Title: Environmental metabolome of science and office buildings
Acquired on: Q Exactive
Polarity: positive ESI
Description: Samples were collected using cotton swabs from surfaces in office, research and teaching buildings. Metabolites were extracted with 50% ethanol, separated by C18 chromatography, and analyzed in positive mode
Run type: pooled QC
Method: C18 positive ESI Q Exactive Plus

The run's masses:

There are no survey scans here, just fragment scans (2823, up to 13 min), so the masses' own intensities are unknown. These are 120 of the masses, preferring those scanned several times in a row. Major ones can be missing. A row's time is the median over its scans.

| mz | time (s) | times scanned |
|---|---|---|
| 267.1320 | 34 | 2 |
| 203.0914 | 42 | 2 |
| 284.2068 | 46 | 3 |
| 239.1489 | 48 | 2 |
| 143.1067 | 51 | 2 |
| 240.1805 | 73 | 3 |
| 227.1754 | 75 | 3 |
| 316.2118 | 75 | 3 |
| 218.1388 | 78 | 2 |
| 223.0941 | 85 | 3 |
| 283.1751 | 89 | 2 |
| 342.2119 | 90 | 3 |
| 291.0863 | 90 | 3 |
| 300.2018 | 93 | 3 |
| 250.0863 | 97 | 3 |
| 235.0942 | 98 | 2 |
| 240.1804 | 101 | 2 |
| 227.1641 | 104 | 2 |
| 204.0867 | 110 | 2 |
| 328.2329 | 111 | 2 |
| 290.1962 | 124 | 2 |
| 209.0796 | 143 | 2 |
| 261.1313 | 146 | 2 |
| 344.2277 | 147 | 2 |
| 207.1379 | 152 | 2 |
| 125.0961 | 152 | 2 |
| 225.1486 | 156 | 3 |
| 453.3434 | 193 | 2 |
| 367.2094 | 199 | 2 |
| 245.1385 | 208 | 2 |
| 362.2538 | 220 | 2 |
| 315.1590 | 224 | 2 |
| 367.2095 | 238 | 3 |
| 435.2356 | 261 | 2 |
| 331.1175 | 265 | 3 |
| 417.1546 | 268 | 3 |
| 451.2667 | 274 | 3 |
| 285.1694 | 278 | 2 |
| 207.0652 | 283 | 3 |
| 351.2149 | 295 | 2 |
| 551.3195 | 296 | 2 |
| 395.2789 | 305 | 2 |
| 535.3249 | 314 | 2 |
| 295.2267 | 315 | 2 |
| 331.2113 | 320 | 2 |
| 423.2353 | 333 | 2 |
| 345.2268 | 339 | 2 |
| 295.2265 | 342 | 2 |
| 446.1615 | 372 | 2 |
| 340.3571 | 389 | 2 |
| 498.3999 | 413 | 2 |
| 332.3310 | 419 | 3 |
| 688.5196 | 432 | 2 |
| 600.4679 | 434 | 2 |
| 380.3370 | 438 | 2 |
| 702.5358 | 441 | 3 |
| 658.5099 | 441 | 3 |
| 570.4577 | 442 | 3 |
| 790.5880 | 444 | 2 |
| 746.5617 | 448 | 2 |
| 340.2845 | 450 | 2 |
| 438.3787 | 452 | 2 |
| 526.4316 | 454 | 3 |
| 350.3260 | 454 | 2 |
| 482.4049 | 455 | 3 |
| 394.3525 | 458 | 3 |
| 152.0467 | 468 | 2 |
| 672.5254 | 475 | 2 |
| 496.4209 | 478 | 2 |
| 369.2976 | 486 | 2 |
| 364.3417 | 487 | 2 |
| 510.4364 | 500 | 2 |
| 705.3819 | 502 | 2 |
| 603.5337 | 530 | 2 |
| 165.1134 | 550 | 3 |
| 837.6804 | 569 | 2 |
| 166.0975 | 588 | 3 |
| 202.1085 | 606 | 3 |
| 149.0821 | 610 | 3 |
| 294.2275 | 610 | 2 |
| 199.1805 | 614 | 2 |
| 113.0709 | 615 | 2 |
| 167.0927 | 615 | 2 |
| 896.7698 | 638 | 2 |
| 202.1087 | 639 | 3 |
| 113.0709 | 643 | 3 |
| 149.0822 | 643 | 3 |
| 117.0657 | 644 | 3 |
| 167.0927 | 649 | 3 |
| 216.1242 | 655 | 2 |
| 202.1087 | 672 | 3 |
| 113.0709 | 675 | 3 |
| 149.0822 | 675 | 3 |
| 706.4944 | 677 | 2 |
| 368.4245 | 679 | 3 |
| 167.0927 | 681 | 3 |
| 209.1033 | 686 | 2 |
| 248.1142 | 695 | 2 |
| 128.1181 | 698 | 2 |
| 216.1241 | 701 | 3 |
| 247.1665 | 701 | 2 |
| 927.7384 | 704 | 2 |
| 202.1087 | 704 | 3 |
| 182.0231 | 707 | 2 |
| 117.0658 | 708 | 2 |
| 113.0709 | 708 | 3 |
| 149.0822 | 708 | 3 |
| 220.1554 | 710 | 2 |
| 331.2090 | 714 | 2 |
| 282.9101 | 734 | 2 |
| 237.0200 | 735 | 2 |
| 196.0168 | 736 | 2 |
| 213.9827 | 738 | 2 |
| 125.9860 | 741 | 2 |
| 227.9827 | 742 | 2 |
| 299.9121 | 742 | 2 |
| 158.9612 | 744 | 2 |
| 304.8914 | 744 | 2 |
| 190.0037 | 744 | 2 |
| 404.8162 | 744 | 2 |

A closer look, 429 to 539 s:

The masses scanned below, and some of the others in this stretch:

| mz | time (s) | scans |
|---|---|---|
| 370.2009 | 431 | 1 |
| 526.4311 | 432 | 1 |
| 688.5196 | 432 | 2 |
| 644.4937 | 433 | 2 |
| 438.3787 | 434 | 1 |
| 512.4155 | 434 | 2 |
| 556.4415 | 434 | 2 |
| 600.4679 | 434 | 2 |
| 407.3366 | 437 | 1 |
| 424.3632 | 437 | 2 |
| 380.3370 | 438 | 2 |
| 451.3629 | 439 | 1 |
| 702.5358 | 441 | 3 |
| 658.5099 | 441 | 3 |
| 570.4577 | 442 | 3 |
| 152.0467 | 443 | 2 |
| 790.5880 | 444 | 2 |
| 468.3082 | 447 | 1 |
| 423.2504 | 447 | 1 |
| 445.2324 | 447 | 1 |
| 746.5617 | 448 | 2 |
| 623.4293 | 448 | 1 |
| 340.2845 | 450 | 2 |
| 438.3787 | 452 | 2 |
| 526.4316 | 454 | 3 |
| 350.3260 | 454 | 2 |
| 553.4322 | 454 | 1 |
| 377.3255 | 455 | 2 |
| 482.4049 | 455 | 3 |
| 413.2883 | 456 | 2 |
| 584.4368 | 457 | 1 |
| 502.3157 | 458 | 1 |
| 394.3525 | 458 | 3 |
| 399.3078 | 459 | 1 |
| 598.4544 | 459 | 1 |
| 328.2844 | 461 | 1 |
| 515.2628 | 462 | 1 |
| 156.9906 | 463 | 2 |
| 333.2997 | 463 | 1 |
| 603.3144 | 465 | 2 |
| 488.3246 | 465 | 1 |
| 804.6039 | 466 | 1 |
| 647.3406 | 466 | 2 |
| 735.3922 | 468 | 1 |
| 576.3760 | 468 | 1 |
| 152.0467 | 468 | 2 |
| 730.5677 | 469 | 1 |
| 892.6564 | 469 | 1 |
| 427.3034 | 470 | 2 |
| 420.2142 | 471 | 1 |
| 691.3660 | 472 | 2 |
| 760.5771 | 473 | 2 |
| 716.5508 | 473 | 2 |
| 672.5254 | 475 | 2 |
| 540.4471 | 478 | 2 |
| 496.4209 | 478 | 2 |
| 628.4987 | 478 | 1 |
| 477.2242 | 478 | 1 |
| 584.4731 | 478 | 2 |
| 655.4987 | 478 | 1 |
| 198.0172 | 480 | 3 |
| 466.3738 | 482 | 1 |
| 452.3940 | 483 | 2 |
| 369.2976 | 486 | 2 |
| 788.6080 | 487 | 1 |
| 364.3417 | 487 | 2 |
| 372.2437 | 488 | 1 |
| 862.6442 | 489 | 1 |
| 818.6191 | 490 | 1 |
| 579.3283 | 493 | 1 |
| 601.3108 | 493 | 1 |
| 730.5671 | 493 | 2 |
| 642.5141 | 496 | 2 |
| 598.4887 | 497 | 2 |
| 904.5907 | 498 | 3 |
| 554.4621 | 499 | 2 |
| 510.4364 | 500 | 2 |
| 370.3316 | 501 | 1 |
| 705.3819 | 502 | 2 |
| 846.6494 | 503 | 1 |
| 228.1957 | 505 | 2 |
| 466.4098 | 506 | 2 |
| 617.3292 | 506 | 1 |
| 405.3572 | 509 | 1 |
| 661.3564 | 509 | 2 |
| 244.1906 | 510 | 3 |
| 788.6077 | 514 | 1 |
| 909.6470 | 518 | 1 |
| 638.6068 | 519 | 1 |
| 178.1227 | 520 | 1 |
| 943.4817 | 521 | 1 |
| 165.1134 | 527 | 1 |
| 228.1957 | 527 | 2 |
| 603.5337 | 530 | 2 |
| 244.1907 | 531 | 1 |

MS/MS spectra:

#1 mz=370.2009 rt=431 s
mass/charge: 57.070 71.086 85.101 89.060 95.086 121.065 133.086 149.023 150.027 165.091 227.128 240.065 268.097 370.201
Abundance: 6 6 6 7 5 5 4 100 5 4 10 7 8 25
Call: Formula only (level 4): ion C22H28NO4+; adduct uncertain.
Peak formulas, by exact mass: 57.070 C4H9+; 71.086 C5H11+; 85.101 C6H13+; 95.086 C7H11+; 121.065 C8H9O+; 149.023 C8H5O3+; 165.091 C10H13O2+; 227.128 C12H19O4+ (loss of C10H9N); 240.065 C14H10NO3+ (loss of C8H18O); 268.097 C16H14NO3+ (loss of C6H14O); 370.201 C22H28NO4+ precursor

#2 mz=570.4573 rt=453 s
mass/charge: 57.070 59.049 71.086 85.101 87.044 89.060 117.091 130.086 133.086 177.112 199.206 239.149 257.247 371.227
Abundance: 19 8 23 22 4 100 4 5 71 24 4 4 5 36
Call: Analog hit: Polidocanol | CCCCCCCCCCCCOCCOCCOCCOCCOCCOCCOCCOCCOCCO | [M+NH4]+ | delta -30.0106 | -CH2O. Formula C29H60O9, [M+NH4]+. The formula is firmer than the structure.
Peak formulas, by exact mass: 57.070 C4H9+; 59.049 C3H7O+; 71.086 C5H11+; 85.101 C6H13+; 87.044 C4H7O2+; 89.060 C4H9O2+; 117.091 C6H13O2+; 133.086 C6H13O3+; 177.112 C8H17O4+; 239.149 C10H23O6+; 257.247 C16H33O2+

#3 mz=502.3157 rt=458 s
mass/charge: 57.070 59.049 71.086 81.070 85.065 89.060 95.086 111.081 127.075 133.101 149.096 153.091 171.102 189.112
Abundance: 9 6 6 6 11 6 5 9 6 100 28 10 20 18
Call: The ion is C29H44NO6+.
Peak formulas, by exact mass: 57.070 C4H9+; 59.049 C3H7O+; 71.086 C5H11+; 81.070 C6H9+; 85.065 C5H9O+; 95.086 C7H11+; 111.081 C7H11O+; 127.075 C7H11O2+; 133.101 C10H13+; 149.096 C10H13O+; 153.091 C9H13O2+; 171.102 C9H15O3+; 189.112 C9H17O4+

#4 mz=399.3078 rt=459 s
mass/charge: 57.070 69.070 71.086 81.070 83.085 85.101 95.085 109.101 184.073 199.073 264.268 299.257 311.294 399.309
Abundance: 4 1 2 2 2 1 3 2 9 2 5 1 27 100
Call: Tentative formulas, best first: C21H44NaO5+ 0.09. Low-mass fragments fit 109.101 C8H13+, 95.085 C7H11+, 85.101 C6H13+, 83.085 C6H11+, 81.070 C6H9+, 71.086 C5H11+, 57.070 C4H9+.

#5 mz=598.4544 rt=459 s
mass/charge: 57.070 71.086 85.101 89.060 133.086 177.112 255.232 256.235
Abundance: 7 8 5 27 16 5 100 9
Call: Likely CCCCCCCCCCCCCC(=O)OCCOCCOCCOCCOCCOCCOCCOCCO or a close isomer (C30H60O10, [M+NH4]+).
Peak formulas, by exact mass: 57.070 C4H9+; 71.086 C5H11+; 85.101 C6H13+; 89.060 C4H9O2+; 133.086 C6H13O3+; 177.112 C8H17O4+; 255.232 C16H31O2+

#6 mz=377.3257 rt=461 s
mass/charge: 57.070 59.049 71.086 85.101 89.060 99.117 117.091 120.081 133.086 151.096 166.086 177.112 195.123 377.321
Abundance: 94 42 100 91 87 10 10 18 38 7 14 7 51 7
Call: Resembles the [M+H]+ spectrum of 3,6,9,12-Tetraoxatetracosan-1-ol (CCCCCCCCCCCCOCCOCCOCCOCCO, m/z 363.3105); the precursor differs by +CH2. That gives C21H44O5 ([M+H]+). Likely change: one more CH2 (methylated form or homolog). The scaffold is a hypothesis.
Peak formulas, by exact mass: 57.070 C4H9+; 59.049 C3H7O+; 71.086 C5H11+; 85.101 C6H13+; 99.117 C7H15+; 117.091 C6H13O2+; 151.096 C6H15O4+; 195.123 C8H19O5+ (loss of C13H26)

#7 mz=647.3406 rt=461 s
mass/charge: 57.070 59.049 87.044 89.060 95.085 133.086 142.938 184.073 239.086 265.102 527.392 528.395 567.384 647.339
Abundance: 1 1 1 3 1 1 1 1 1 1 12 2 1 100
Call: Losses from the precursor: SO3 to 567.384. Low-mass fragments fit 133.086 C6H13O3+, 95.085 C7H11+, 89.060 C4H9O2+, 87.044 C4H7O2+, 59.049 C3H7O+, 57.070 C4H9+.

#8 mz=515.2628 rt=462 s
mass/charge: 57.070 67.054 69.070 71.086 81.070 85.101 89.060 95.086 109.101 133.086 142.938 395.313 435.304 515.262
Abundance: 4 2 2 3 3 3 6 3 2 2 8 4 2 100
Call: Low-mass fragments fit 133.086 C6H13O3+, 109.101 C8H13+, 95.086 C7H11+, 89.060 C4H9O2+, 85.101 C6H13+, 81.070 C6H9+, 71.086 C5H11+, 69.070 C5H9+, 67.054 C5H7+, 57.070 C4H9+.

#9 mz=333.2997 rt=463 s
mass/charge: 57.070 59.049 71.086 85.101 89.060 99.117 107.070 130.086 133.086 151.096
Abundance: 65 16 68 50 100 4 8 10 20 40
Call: Tentatively 2-[2-(2-tridecoxyethoxy)ethoxy]ethanol, CCCCCCCCCCCCCOCCOCCOCCO or a related isomer (C19H40O4, [M+H]+).
Peak formulas, by exact mass: 57.070 C4H9+; 59.049 C3H7O+; 71.086 C5H11+; 85.101 C6H13+; 99.117 C7H15+; 107.070 C4H11O3+; 151.096 C6H15O4+ (loss of C13H26)

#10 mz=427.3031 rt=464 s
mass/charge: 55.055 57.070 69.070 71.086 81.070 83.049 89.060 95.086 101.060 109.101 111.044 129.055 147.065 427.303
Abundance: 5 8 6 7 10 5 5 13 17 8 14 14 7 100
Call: Tentative formulas, best first: C22H44NaO6+ 0.13. Low-mass fragments fit 147.065 C6H11O4+, 129.055 C6H9O3+, 111.044 C6H7O2+, 109.101 C8H13+, 101.060 C5H9O2+, 95.086 C7H11+, 89.060 C4H9O2+, 83.049 C5H7O+, 81.070 C6H9+, 71.086 C5H11+, 69.070 C5H9+, 57.070 C4H9+, 55.055 C4H7+.

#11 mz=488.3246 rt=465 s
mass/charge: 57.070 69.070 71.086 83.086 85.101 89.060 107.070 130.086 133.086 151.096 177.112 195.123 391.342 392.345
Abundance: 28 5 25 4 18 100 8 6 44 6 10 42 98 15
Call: Likely CCCCCCCCCCCCCCOCCOCCOCCOCCOS(=O)(=O)O or a close isomer (C22H46O8S, [M+NH4]+).
Peak formulas, by exact mass: 57.070 C4H9+; 69.070 C5H9+; 71.086 C5H11+; 83.086 C6H11+; 85.101 C6H13+; 89.060 C4H9O2+; 107.070 C4H11O3+; 133.086 C6H13O3+; 151.096 C6H15O4+; 177.112 C8H17O4+; 195.123 C8H19O5+; 391.342 C22H47O5+ (loss of H3NO3S)

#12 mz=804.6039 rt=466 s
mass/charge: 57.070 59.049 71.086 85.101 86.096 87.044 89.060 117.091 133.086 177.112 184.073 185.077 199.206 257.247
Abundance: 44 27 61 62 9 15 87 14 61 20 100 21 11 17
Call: Low-mass fragments fit 133.086 C6H13O3+, 117.091 C6H13O2+, 89.060 C4H9O2+, 87.044 C4H7O2+, 86.096 C5H12N+, 85.101 C6H13+, 71.086 C5H11+, 59.049 C3H7O+, 57.070 C4H9+.

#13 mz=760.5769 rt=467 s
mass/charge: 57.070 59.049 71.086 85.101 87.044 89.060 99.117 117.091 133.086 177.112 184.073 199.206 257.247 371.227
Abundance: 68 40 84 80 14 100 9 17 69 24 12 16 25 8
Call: Ion C38H82NO13+, likely [M+NH4]+ of C38H78O13; structure open.
Peak formulas, by exact mass: 57.070 C4H9+; 59.049 C3H7O+; 71.086 C5H11+; 85.101 C6H13+; 87.044 C4H7O2+; 89.060 C4H9O2+; 99.117 C7H15+; 117.091 C6H13O2+; 133.086 C6H13O3+; 177.112 C8H17O4+; 199.206 C13H27O+; 257.247 C16H33O2+; 371.227 C16H35O9+
Candidates for C38H78O13 [M+NH4]+, with the chance of each: CCCCCCCCCCOCC(C)OCC(C)OCC(C)OCC(C)OCCOCCOCCOCCOCCOCCOCCOCCO (in silico) (21%); something else (79%)

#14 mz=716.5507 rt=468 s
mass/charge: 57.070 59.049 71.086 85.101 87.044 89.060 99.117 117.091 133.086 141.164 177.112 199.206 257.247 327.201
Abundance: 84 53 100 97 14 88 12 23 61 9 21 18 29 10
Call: Ion C36H78NO12+, likely [M+NH4]+ of C36H74O12; structure open.
Peak formulas, by exact mass: 57.070 C4H9+; 59.049 C3H7O+; 71.086 C5H11+; 85.101 C6H13+; 87.044 C4H7O2+; 89.060 C4H9O2+; 99.117 C7H15+; 117.091 C6H13O2+; 133.086 C6H13O3+; 141.164 C10H21+; 177.112 C8H17O4+; 199.206 C13H27O+; 257.247 C16H33O2+; 327.201 C14H31O8+
Candidates for C36H74O12 [M+NH4]+, with the chance of each: CCCCCCCCCCOCC(C)OCC(C)OCC(C)OCC(C)OCCOCCOCCOCCOCCOCCOCCO (in silico) (16%); something else (84%)

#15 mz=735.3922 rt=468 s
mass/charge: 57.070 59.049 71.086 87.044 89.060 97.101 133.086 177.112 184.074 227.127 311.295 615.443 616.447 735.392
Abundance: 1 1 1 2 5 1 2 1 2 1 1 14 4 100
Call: Low-mass fragments fit 133.086 C6H13O3+, 97.101 C7H13+, 89.060 C4H9O2+, 87.044 C4H7O2+, 71.086 C5H11+, 59.049 C3H7O+, 57.070 C4H9+.

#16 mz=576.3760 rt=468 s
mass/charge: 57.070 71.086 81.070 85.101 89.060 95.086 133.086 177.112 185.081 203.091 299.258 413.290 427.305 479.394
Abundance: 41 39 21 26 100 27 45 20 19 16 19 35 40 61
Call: Likely CCCCCCCCCCCCCCOCCOCCOCCOCCOCCOCCOS(=O)(=O)O or a close isomer (C26H54O10S, [M+NH4]+).
Peak formulas, by exact mass: 57.070 C4H9+; 71.086 C5H11+; 81.070 C6H9+; 85.101 C6H13+; 89.060 C4H9O2+; 95.086 C7H11+; 133.086 C6H13O3+; 177.112 C8H17O4+; 185.081 C9H13O4+; 203.091 C9H15O5+; 299.258 C18H35O3+; 413.290 C23H41O6+; 427.305 C24H43O6+; 479.394 C26H55O7+ (loss of H3NO3S)

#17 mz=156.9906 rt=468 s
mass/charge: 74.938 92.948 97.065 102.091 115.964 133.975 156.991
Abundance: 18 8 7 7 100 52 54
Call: Reads as inorganic or metal-containing ion.

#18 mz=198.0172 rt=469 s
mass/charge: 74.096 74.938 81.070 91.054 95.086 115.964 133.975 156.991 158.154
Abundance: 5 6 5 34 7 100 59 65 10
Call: No annotation.

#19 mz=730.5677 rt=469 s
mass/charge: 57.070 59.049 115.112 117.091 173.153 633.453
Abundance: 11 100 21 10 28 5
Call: Ion C37H80NO12+, likely [M+NH4]+ of C37H76O12; structure open.
Peak formulas, by exact mass: 57.070 C4H9+; 59.049 C3H7O+; 115.112 C7H15O+; 117.091 C6H13O2+; 173.153 C10H21O2+
Candidates for C37H76O12 [M+NH4]+, with the chance of each: CCCCOCC(C)OCC(C)OCC(C)OCC(C)OCC(C)OCC(C)OCC(C)OCC(C)OCC(C)OCC(C)OCC(C)O (20%); CCCCOC(C)COC(C)COC(C)COC(C)COC(C)COC(C)COC(C)COC(C)COC(C)COC(C)COC(C)CO (11%); something else (69%)

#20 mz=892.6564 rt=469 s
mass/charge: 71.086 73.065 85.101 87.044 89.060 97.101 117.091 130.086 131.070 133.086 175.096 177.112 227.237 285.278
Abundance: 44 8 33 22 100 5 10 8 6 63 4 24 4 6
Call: Tentatively CCCCCCCCCCCCCCOCCOCCOCCOCCOCCOCCOCCOCCOCCOCCOCCOCCOCCOCCOCCO or a related isomer (C44H90O16, [M+NH4]+).
Peak formulas, by exact mass: 71.086 C5H11+; 73.065 C4H9O+; 85.101 C6H13+; 87.044 C4H7O2+; 89.060 C4H9O2+; 97.101 C7H13+; 117.091 C6H13O2+; 131.070 C6H11O3+; 133.086 C6H13O3+; 175.096 C8H15O4+; 177.112 C8H17O4+; 227.237 C15H31O+; 285.278 C18H37O2+
Candidates for C44H90O16 [M+NH4]+, with the chance of each: CCCCCCCCCCCCCCOCCOCCOCCOCCOCCOCCOCCOCCOCCOCCOCCOCCOCCOCCOCCO (33%); something else (67%)

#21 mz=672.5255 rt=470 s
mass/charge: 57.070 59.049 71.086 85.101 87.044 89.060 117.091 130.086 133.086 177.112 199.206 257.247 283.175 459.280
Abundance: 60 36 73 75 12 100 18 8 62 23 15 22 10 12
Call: Tentatively CCCCCCCCCCCCCCOCCOCCOCCOCCOCCOCCOCCOCCOCCOCCO or a related isomer (C34H70O11, [M+NH4]+).
Peak formulas, by exact mass: 57.070 C4H9+; 59.049 C3H7O+; 71.086 C5H11+; 85.101 C6H13+; 87.044 C4H7O2+; 89.060 C4H9O2+; 117.091 C6H13O2+; 133.086 C6H13O3+; 177.112 C8H17O4+; 199.206 C13H27O+; 257.247 C16H33O2+; 283.175 C12H27O7+; 459.280 C20H43O11+

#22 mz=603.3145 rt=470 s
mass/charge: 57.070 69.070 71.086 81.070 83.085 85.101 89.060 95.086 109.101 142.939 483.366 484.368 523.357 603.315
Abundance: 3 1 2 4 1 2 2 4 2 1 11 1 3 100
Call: Appears at about the same time as scan 16, and together they fit one molecule, C26H54O10S, as [M+NH4]+ there and [M+2Na-H]+ here. Without that clue: Losses from the precursor: SO3 to 523.357. Low-mass fragments fit 109.101 C8H13+, 95.086 C7H11+, 89.060 C4H9O2+, 85.101 C6H13+, 83.085 C6H11+, 81.070 C6H9+, 71.086 C5H11+, 69.070 C5H9+, 57.070 C4H9+.

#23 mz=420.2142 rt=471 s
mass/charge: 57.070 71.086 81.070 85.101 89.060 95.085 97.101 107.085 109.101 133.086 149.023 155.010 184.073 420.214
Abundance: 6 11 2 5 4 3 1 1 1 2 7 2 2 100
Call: [M+Na]+ of C24H31NO4; best candidate, uncertain: Diethylamino hydroxybenzoyl hexyl benzoate, CCCCCCOC(=O)c1ccccc1C(=O)c1ccc(N(CC)CC)cc1O. This ion alone may not settle the call.
Peak formulas, by exact mass: 57.070 C4H9+; 71.086 C5H11+; 81.070 C6H9+; 85.101 C6H13+; 95.085 C7H11+; 97.101 C7H13+; 107.085 C8H11+; 109.101 C8H13+; 149.023 C8H5O3+; 420.214 C24H31NNaO4+ precursor

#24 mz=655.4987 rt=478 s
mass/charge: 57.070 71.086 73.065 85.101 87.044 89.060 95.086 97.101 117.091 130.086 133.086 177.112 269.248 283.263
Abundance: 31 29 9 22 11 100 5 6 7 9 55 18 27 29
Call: Comes out with scan 21, and together they fit one molecule, C34H70O11, as [M+NH4]+ there and [M+H]+ here. Tentatively CCCCCCCCCCCCCCOCCOCCOCCOCCOCCOCCOCCOCCOCCOCCO or a related isomer (C34H70O11, [M+H]+).
Peak formulas, by exact mass: 57.070 C4H9+; 71.086 C5H11+; 73.065 C4H9O+; 85.101 C6H13+; 87.044 C4H7O2+; 89.060 C4H9O2+; 95.086 C7H11+; 97.101 C7H13+; 117.091 C6H13O2+; 133.086 C6H13O3+; 177.112 C8H17O4+; 269.248 C17H33O2+; 283.263 C18H35O2+

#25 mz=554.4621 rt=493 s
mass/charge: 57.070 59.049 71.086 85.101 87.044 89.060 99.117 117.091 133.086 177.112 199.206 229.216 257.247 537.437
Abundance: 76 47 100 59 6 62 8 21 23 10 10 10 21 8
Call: Ion C29H64NO8+, likely [M+NH4]+ of C29H60O8; structure open.
Peak formulas, by exact mass: 57.070 C4H9+; 59.049 C3H7O+; 71.086 C5H11+; 85.101 C6H13+; 87.044 C4H7O2+; 99.117 C7H15+; 117.091 C6H13O2+; 199.206 C13H27O+; 229.216 C14H29O2+; 257.247 C16H33O2+; 537.437 C29H61O8+ (loss of NH3)
Candidates for C29H60O8 [M+NH4]+, with the chance of each: CCCCCCCCCCCCOCC(C)OCC(C)OCC(C)OCCOCCOCCOCCO (10%); CCCCCCCCCCOCC(C)OCC(C)OCC(C)OCC(C)OCC(C)OCCOCCO (in silico) (4%); CCCCCCCCCCOCC(C)OCC(C)OCC(C)OCCOCCOCCOCCOCC (in silico) (3%); something else (83%)

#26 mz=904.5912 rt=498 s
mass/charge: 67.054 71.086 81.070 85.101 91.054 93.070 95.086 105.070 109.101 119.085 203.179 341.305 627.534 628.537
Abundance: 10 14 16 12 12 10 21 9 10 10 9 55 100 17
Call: Lipid: PI 38:4 (C47H83O13P, [M+NH4]+).
Peak formulas, by exact mass: 67.054 C5H7+; 71.086 C5H11+; 81.070 C6H9+; 85.101 C6H13+; 91.054 C7H7+; 93.070 C7H9+; 95.086 C7H11+; 105.070 C8H9+; 109.101 C8H13+; 119.085 C9H11+; 203.179 C15H23+; 341.305 C21H41O3+; 627.534 C41H71O4+

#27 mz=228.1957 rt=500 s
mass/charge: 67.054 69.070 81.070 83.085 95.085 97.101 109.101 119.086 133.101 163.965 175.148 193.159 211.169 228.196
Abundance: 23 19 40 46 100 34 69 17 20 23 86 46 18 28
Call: The ion is C13H26NO2+.
Peak formulas, by exact mass: 67.054 C5H7+ (loss of C8H19NO2); 69.070 C5H9+ (loss of C8H17NO2); 81.070 C6H9+ (loss of C7H17NO2); 83.085 C6H11+ (loss of C7H15NO2); 95.085 C7H11+ (loss of C6H15NO2); 97.101 C7H13+ (loss of C6H13NO2); 109.101 C8H13+ (loss of C5H13NO2); 119.086 C9H11+; 133.101 C10H13+; 175.148 C13H19+ (loss of 2 H2O + NH3); 193.159 C13H21O+ (loss of H2O + NH3); 211.169 C13H23O2+ (loss of NH3); 228.196 C13H26NO2+ precursor

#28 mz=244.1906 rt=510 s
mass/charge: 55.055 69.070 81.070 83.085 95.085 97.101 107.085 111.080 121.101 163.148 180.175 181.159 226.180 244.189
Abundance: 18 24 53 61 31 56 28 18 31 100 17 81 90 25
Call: The ion is C13H26NO3+.
Peak formulas, by exact mass: 55.055 C4H7+ (loss of C9H19NO3); 69.070 C5H9+ (loss of C8H17NO3); 81.070 C6H9+ (loss of C7H17NO3); 83.085 C6H11+ (loss of C7H15NO3); 95.085 C7H11+ (loss of C6H15NO3); 97.101 C7H13+ (loss of C6H13NO3); 107.085 C8H11+; 111.080 C7H11O+ (loss of C6H15NO2); 121.101 C9H13+; 163.148 C12H19+; 180.175 C12H22N+ (loss of CH2O2 + H2O); 181.159 C12H21O+ (loss of CH5NO2); 226.180 C13H24NO2+ (loss of H2O); 244.189 C13H26NO3+ precursor

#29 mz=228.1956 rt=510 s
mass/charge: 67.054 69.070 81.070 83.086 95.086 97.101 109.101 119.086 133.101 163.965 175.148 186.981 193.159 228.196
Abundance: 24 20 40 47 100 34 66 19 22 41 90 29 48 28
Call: The ion is C13H26NO2+.
Peak formulas, by exact mass: 67.054 C5H7+ (loss of C8H19NO2); 69.070 C5H9+ (loss of C8H17NO2); 81.070 C6H9+ (loss of C7H17NO2); 83.086 C6H11+ (loss of C7H15NO2); 95.086 C7H11+ (loss of C6H15NO2); 97.101 C7H13+ (loss of C6H13NO2); 109.101 C8H13+ (loss of C5H13NO2); 119.086 C9H11+; 133.101 C10H13+; 175.148 C13H19+ (loss of 2 H2O + NH3); 193.159 C13H21O+ (loss of H2O + NH3); 228.196 C13H26NO2+ precursor

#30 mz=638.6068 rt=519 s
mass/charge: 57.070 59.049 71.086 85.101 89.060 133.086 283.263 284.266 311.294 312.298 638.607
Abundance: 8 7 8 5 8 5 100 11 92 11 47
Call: The ion is C40H80NO4+.
Peak formulas, by exact mass: 57.070 C4H9+; 59.049 C3H7O+; 71.086 C5H11+; 85.101 C6H13+; 283.263 C18H35O2+; 311.294 C20H39O2+; 638.607 C40H80NO4+ precursor

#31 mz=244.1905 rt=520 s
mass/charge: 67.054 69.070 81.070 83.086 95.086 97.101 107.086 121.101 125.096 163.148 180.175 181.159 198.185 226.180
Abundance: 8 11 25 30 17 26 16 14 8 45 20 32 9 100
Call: Ion C13H26NO3+, likely [M+H]+ of C13H25NO3; structure open.
Peak formulas, by exact mass: 67.054 C5H7+ (loss of C8H19NO3); 69.070 C5H9+ (loss of C8H17NO3); 81.070 C6H9+ (loss of C7H17NO3); 83.086 C6H11+ (loss of C7H15NO3); 95.086 C7H11+ (loss of C6H15NO3); 97.101 C7H13+ (loss of C6H13NO3); 107.086 C8H11+; 121.101 C9H13+; 125.096 C8H13O+ (loss of C5H13NO2); 163.148 C12H19+; 180.175 C12H22N+ (loss of CH2O2 + H2O); 181.159 C12H21O+ (loss of CH5NO2); 198.185 C12H24NO+ (loss of CH2O2); 226.180 C13H24NO2+ (loss of H2O)
Candidates for C13H25NO3 [M+H]+, with the chance of each: 13-amino-13-oxotridecanoic acid, NC(=O)CCCCCCCCCCCC(=O)O (in silico) (21%); something else (79%)

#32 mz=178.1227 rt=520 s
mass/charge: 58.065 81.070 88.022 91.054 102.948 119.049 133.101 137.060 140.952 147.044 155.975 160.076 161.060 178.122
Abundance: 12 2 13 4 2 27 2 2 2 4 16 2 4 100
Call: The ion is C11H16NO+.
Peak formulas, by exact mass: 58.065 C3H8N+ (loss of C8H8O); 81.070 C6H9+ (loss of C5H7NO); 91.054 C7H7+ (loss of C4H9NO); 119.049 C8H7O+ (loss of C3H9N); 133.101 C10H13+ (loss of CH3NO); 178.122 C11H16NO+ precursor
Candidates for C11H16NO [M]+, with the chance of each: trimethyl(phenacyl)azanium, C[N+](C)(C)CC(=O)c1ccccc1 (23%); (3-formylphenyl)methyl-trimethylazanium, C[N+](C)(C)Cc1cccc(C=O)c1 (18%); (2-formylphenyl)methyl-trimethylazanium, C[N+](C)(C)Cc1ccccc1C=O (17%); (4-formylphenyl)methyl-trimethylazanium, C[N+](C)(C)Cc1ccc(C=O)cc1 (4%); something else (38%)

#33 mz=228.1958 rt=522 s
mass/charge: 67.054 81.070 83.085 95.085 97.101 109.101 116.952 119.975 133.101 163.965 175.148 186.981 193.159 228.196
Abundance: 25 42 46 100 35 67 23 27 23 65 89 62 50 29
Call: The ion is C13H26NO2+.
Peak formulas, by exact mass: 67.054 C5H7+ (loss of C8H19NO2); 81.070 C6H9+ (loss of C7H17NO2); 83.085 C6H11+ (loss of C7H15NO2); 95.085 C7H11+ (loss of C6H15NO2); 97.101 C7H13+ (loss of C6H13NO2); 109.101 C8H13+ (loss of C5H13NO2); 133.101 C10H13+; 175.148 C13H19+ (loss of 2 H2O + NH3); 193.159 C13H21O+ (loss of H2O + NH3); 228.196 C13H26NO2+ precursor

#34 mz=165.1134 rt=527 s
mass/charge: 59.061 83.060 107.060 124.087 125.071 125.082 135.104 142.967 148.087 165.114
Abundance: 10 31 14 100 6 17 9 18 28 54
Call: The ion is C8H13N4+.
Peak formulas, by exact mass: 59.061 C2H7N2+ (loss of C6H6N2); 83.060 C4H7N2+ (loss of C4H6N2); 107.060 C6H7N2+ (loss of C2H6N2); 124.087 C6H10N3+ (loss of C2H3N); 125.082 C5H9N4+ (loss of C3H4); 148.087 C8H10N3+ (loss of NH3); 165.114 C8H13N4+ precursor

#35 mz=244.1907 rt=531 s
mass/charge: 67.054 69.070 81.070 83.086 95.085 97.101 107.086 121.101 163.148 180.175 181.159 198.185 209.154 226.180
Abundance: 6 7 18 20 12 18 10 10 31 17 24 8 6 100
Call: Ion C13H26NO3+, likely [M+H]+ of C13H25NO3; structure open. Likely class: Fatty Acyls.
Peak formulas, by exact mass: 67.054 C5H7+ (loss of C8H19NO3); 69.070 C5H9+ (loss of C8H17NO3); 81.070 C6H9+ (loss of C7H17NO3); 83.086 C6H11+ (loss of C7H15NO3); 95.085 C7H11+ (loss of C6H15NO3); 97.101 C7H13+ (loss of C6H13NO3); 107.086 C8H11+; 121.101 C9H13+; 163.148 C12H19+; 180.175 C12H22N+ (loss of CH2O2 + H2O); 181.159 C12H21O+ (loss of CH5NO2); 198.185 C12H24NO+ (loss of CH2O2); 209.154 C13H21O2+ (loss of H2O + NH3); 226.180 C13H24NO2+ (loss of H2O)
Candidates for C13H25NO3 [M+H]+, with the chance of each: 13-amino-13-oxotridecanoic acid, NC(=O)CCCCCCCCCCCC(=O)O (in silico) (21%); something else (79%)

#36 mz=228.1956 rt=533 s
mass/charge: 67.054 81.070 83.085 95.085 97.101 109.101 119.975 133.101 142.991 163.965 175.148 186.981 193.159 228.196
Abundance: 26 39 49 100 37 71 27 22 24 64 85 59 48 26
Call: The ion is C13H26NO2+.
Peak formulas, by exact mass: 67.054 C5H7+ (loss of C8H19NO2); 81.070 C6H9+ (loss of C7H17NO2); 83.085 C6H11+ (loss of C7H15NO2); 95.085 C7H11+ (loss of C6H15NO2); 97.101 C7H13+ (loss of C6H13NO2); 109.101 C8H13+ (loss of C5H13NO2); 133.101 C10H13+; 175.148 C13H19+ (loss of 2 H2O + NH3); 193.159 C13H21O+ (loss of H2O + NH3); 228.196 C13H26NO2+ precursor

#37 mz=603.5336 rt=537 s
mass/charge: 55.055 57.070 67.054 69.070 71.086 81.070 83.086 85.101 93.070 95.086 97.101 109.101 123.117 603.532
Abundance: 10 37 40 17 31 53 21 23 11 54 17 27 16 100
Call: Ion C39H71O4+, likely [M+H-H2O]+ of C39H72O5; structure open.
Peak formulas, by exact mass: 55.055 C4H7+; 57.070 C4H9+; 67.054 C5H7+; 69.070 C5H9+; 71.086 C5H11+; 81.070 C6H9+; 83.086 C6H11+; 85.101 C6H13+; 93.070 C7H9+; 95.086 C7H11+; 97.101 C7H13+; 109.101 C8H13+; 123.117 C9H15+; 603.532 C39H71O4+ precursor

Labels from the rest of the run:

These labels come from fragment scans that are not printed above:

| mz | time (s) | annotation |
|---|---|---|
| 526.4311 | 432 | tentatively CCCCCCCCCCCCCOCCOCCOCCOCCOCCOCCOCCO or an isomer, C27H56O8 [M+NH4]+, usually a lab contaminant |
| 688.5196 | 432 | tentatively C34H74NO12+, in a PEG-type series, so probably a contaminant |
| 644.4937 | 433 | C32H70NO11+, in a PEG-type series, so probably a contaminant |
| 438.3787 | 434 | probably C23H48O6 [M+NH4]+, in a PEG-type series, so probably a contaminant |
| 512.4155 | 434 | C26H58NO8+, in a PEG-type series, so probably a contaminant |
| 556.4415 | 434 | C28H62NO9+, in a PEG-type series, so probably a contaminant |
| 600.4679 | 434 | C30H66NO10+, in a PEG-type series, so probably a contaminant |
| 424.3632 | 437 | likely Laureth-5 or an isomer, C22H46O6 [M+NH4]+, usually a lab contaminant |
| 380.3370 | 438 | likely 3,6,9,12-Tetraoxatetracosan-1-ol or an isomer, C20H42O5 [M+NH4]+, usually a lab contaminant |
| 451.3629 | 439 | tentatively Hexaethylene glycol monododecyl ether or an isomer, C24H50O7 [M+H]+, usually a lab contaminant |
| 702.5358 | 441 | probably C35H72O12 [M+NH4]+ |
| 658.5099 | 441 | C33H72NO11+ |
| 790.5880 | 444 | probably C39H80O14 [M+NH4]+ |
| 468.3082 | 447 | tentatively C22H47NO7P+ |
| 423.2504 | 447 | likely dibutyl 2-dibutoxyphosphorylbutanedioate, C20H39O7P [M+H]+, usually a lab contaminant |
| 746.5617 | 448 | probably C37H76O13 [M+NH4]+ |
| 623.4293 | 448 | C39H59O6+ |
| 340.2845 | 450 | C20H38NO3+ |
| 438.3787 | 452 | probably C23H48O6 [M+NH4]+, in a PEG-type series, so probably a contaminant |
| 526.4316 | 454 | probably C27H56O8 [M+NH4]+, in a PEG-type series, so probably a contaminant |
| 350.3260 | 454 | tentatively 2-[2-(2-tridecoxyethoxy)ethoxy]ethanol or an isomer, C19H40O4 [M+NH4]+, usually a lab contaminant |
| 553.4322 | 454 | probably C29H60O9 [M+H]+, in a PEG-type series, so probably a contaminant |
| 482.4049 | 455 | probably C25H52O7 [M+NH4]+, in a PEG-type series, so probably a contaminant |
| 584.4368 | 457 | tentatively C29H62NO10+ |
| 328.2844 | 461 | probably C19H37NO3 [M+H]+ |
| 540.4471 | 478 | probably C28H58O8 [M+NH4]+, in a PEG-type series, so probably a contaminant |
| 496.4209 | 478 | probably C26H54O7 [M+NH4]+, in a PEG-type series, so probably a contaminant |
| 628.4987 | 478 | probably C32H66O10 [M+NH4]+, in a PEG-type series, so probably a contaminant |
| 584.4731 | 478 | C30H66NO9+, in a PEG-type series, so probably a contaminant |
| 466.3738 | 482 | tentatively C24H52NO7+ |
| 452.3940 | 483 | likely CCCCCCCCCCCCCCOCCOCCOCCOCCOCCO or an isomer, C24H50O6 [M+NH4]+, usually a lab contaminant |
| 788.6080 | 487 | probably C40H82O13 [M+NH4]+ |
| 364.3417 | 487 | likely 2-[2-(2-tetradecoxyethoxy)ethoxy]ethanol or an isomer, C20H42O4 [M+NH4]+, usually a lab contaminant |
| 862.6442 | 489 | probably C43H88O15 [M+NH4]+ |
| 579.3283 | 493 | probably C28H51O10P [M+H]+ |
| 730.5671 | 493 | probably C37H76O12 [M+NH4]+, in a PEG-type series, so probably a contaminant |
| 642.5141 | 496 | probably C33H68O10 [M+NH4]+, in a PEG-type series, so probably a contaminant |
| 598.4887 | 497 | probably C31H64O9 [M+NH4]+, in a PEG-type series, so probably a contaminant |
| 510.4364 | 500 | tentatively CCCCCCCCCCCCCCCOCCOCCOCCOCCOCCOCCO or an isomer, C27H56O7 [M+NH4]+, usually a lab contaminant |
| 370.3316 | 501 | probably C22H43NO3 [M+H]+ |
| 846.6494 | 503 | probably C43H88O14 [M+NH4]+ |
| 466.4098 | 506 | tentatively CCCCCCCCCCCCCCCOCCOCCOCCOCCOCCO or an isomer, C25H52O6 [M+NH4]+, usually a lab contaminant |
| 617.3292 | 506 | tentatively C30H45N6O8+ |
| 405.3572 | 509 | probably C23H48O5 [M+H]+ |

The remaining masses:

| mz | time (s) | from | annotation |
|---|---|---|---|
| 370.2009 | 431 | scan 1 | C22H28NO4+ |
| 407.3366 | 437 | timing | probably [M+H]+ of the molecule that gives 424.3632 (likely Laureth-5 or an isomer), usually a lab contaminant |
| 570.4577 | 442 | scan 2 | probably C29H60O9 [M+NH4]+, in a PEG-type series, so probably a contaminant |
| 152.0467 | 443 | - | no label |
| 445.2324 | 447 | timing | probably [M+Na]+ of the molecule that gives 423.2504 (likely dibutyl 2-dibutoxyphosphorylbutanedioate), usually a lab contaminant |
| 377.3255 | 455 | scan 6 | probably C21H44O5 [M+H]+, in a PEG-type series, so probably a contaminant |
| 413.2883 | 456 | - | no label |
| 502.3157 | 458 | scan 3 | C29H44NO6+ |
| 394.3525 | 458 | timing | probably [M+NH4]+ of the molecule that gives 377.3255 (C21H44O5), in a PEG-type series, so probably a contaminant |
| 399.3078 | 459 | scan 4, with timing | probably [M+Na]+ of the molecule that gives 377.3255 (C21H44O5), in a PEG-type series, so probably a contaminant |
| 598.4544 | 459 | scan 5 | likely CCCCCCCCCCCCCC(=O)OCCOCCOCCOCCOCCOCCOCCOCCO or an isomer, C30H60O10 [M+NH4]+, usually a lab contaminant |
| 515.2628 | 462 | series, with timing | probably [M+2Na-H]+ of the molecule that gives 488.3246 (likely CCCCCCCCCCCCCCOCCOCCOCCOCCOS(=O)(=O)O or an isomer), usually a lab contaminant |
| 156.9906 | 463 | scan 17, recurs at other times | probably an inorganic or metal-containing ion (perhaps background, or a peak's tail) |
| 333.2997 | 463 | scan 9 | tentatively 2-[2-(2-tridecoxyethoxy)ethoxy]ethanol or an isomer, C19H40O4 [M+H]+, usually a lab contaminant |
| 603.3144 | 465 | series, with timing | probably [M+2Na-H]+ of the molecule that gives 576.3760 (likely CCCCCCCCCCCCCCOCCOCCOCCOCCOCCOCCOS(=O)(=O)O or an isomer), usually a lab contaminant |
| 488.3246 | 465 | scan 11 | likely CCCCCCCCCCCCCCOCCOCCOCCOCCOS(=O)(=O)O or an isomer, C22H46O8S [M+NH4]+, usually a lab contaminant |
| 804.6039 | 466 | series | probably a PEG-type polymer or detergent, one of a series with steps of C2H4O |
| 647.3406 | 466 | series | probably a PEG-type polymer or detergent, one of a series with steps of C2H4O |
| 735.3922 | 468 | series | probably a PEG-type polymer or detergent, one of a series with steps of C2H4O |
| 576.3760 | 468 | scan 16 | likely CCCCCCCCCCCCCCOCCOCCOCCOCCOCCOCCOS(=O)(=O)O or an isomer, C26H54O10S [M+NH4]+, usually a lab contaminant |
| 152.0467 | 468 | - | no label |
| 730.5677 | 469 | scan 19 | probably C37H76O12 [M+NH4]+, in a PEG-type series, so probably a contaminant |
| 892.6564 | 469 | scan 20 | tentatively CCCCCCCCCCCCCCOCCOCCOCCOCCOCCOCCOCCOCCOCCOCCOCCOCCOCCOCCOCCO or an isomer, C44H90O16 [M+NH4]+, usually a lab contaminant |
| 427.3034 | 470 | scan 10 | no label |
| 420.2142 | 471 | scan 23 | tentatively Diethylamino hydroxybenzoyl hexyl benzoate, C24H31NO4 [M+Na]+ |
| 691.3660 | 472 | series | probably a PEG-type polymer or detergent, one of a series with steps of C2H4O |
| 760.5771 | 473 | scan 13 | probably C38H78O13 [M+NH4]+, in a PEG-type series, so probably a contaminant |
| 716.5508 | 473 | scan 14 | probably C36H74O12 [M+NH4]+, in a PEG-type series, so probably a contaminant |
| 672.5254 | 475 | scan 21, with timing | probably [M+NH4]+ of the molecule that gives 655.4987 (C34H70O11), usually a lab contaminant |
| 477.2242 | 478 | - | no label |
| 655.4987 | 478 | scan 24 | tentatively CCCCCCCCCCCCCCOCCOCCOCCOCCOCCOCCOCCOCCOCCOCCO or an isomer, C34H70O11 [M+H]+, usually a lab contaminant |
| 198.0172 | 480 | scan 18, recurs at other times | no label (perhaps background, or a peak's tail) |
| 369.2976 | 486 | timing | probably [M+Na]+ of the molecule that gives 364.3417 (likely 2-[2-(2-tetradecoxyethoxy)ethoxy]ethanol or an isomer), usually a lab contaminant |
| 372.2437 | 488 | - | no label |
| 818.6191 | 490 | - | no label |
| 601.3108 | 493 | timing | probably [M+Na]+ of the molecule that gives 579.3283 (C28H51O10P) |
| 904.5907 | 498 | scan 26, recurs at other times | PI 38:4, C47H83O13P [M+NH4]+ (perhaps background, or a peak's tail) |
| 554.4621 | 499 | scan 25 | probably C29H60O8 [M+NH4]+, in a PEG-type series, so probably a contaminant |
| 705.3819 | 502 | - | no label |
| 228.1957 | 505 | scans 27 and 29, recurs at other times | C13H26NO2+ (perhaps background, or a peak's tail) |
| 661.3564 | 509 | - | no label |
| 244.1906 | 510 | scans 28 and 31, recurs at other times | probably C13H25NO3 [M+H]+ (perhaps background, or a peak's tail) |
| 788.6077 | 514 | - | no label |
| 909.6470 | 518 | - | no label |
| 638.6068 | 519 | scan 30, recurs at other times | C40H80NO4+ (perhaps background, or a peak's tail) |
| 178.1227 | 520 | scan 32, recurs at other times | C11H16NO+ (perhaps background, or a peak's tail) |
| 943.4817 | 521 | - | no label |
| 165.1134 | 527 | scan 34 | C8H13N4+ |
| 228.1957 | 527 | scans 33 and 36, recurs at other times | C13H26NO2+ (perhaps background, or a peak's tail) |
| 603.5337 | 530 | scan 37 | probably C39H72O5 [M+H-H2O]+ |
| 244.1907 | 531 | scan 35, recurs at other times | probably C13H25NO3 [M+H]+ (perhaps background, or a peak's tail) |

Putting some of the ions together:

- At 437 s, 2 masses probably come from one molecule, likely Laureth-5 or an isomer (C22H46O6), usually a lab contaminant: 424.3632 [M+NH4]+ and 407.3366 [M+H]+.
- At 447 s, 2 masses probably come from one molecule, likely dibutyl 2-dibutoxyphosphorylbutanedioate (C20H39O7P), usually a lab contaminant: 423.2504 [M+H]+ and 445.2324 [M+Na]+.
- At 455 s, 3 masses probably come from one molecule, C21H44O5, in a PEG-type series, so probably a contaminant: 377.3255 [M+H]+, 399.3078 [M+Na]+ and 394.3525 [M+NH4]+.
- At 465 s, 2 masses probably come from one molecule, likely CCCCCCCCCCCCCCOCCOCCOCCOCCOS(=O)(=O)O or an isomer (C22H46O8S), usually a lab contaminant: 488.3246 [M+NH4]+ and 515.2628 [M+2Na-H]+.
- At 468 s, 2 masses probably come from one molecule, likely CCCCCCCCCCCCCCOCCOCCOCCOCCOCCOCCOS(=O)(=O)O or an isomer (C26H54O10S), usually a lab contaminant: 576.3760 [M+NH4]+ and 603.3144 [M+2Na-H]+.
- At 478 s, 2 masses probably come from one molecule, tentatively CCCCCCCCCCCCCCOCCOCCOCCOCCOCCOCCOCCOCCOCCOCCO or an isomer (C34H70O11), usually a lab contaminant: 655.4987 [M+H]+ and 672.5254 [M+NH4]+.
- At 487 s, 2 masses probably come from one molecule, likely 2-[2-(2-tetradecoxyethoxy)ethoxy]ethanol or an isomer (C20H42O4), usually a lab contaminant: 364.3417 [M+NH4]+ and 369.2976 [M+Na]+.
- At 493 s, 2 masses probably come from one molecule, C28H51O10P: 579.3283 [M+H]+ and 601.3108 [M+Na]+.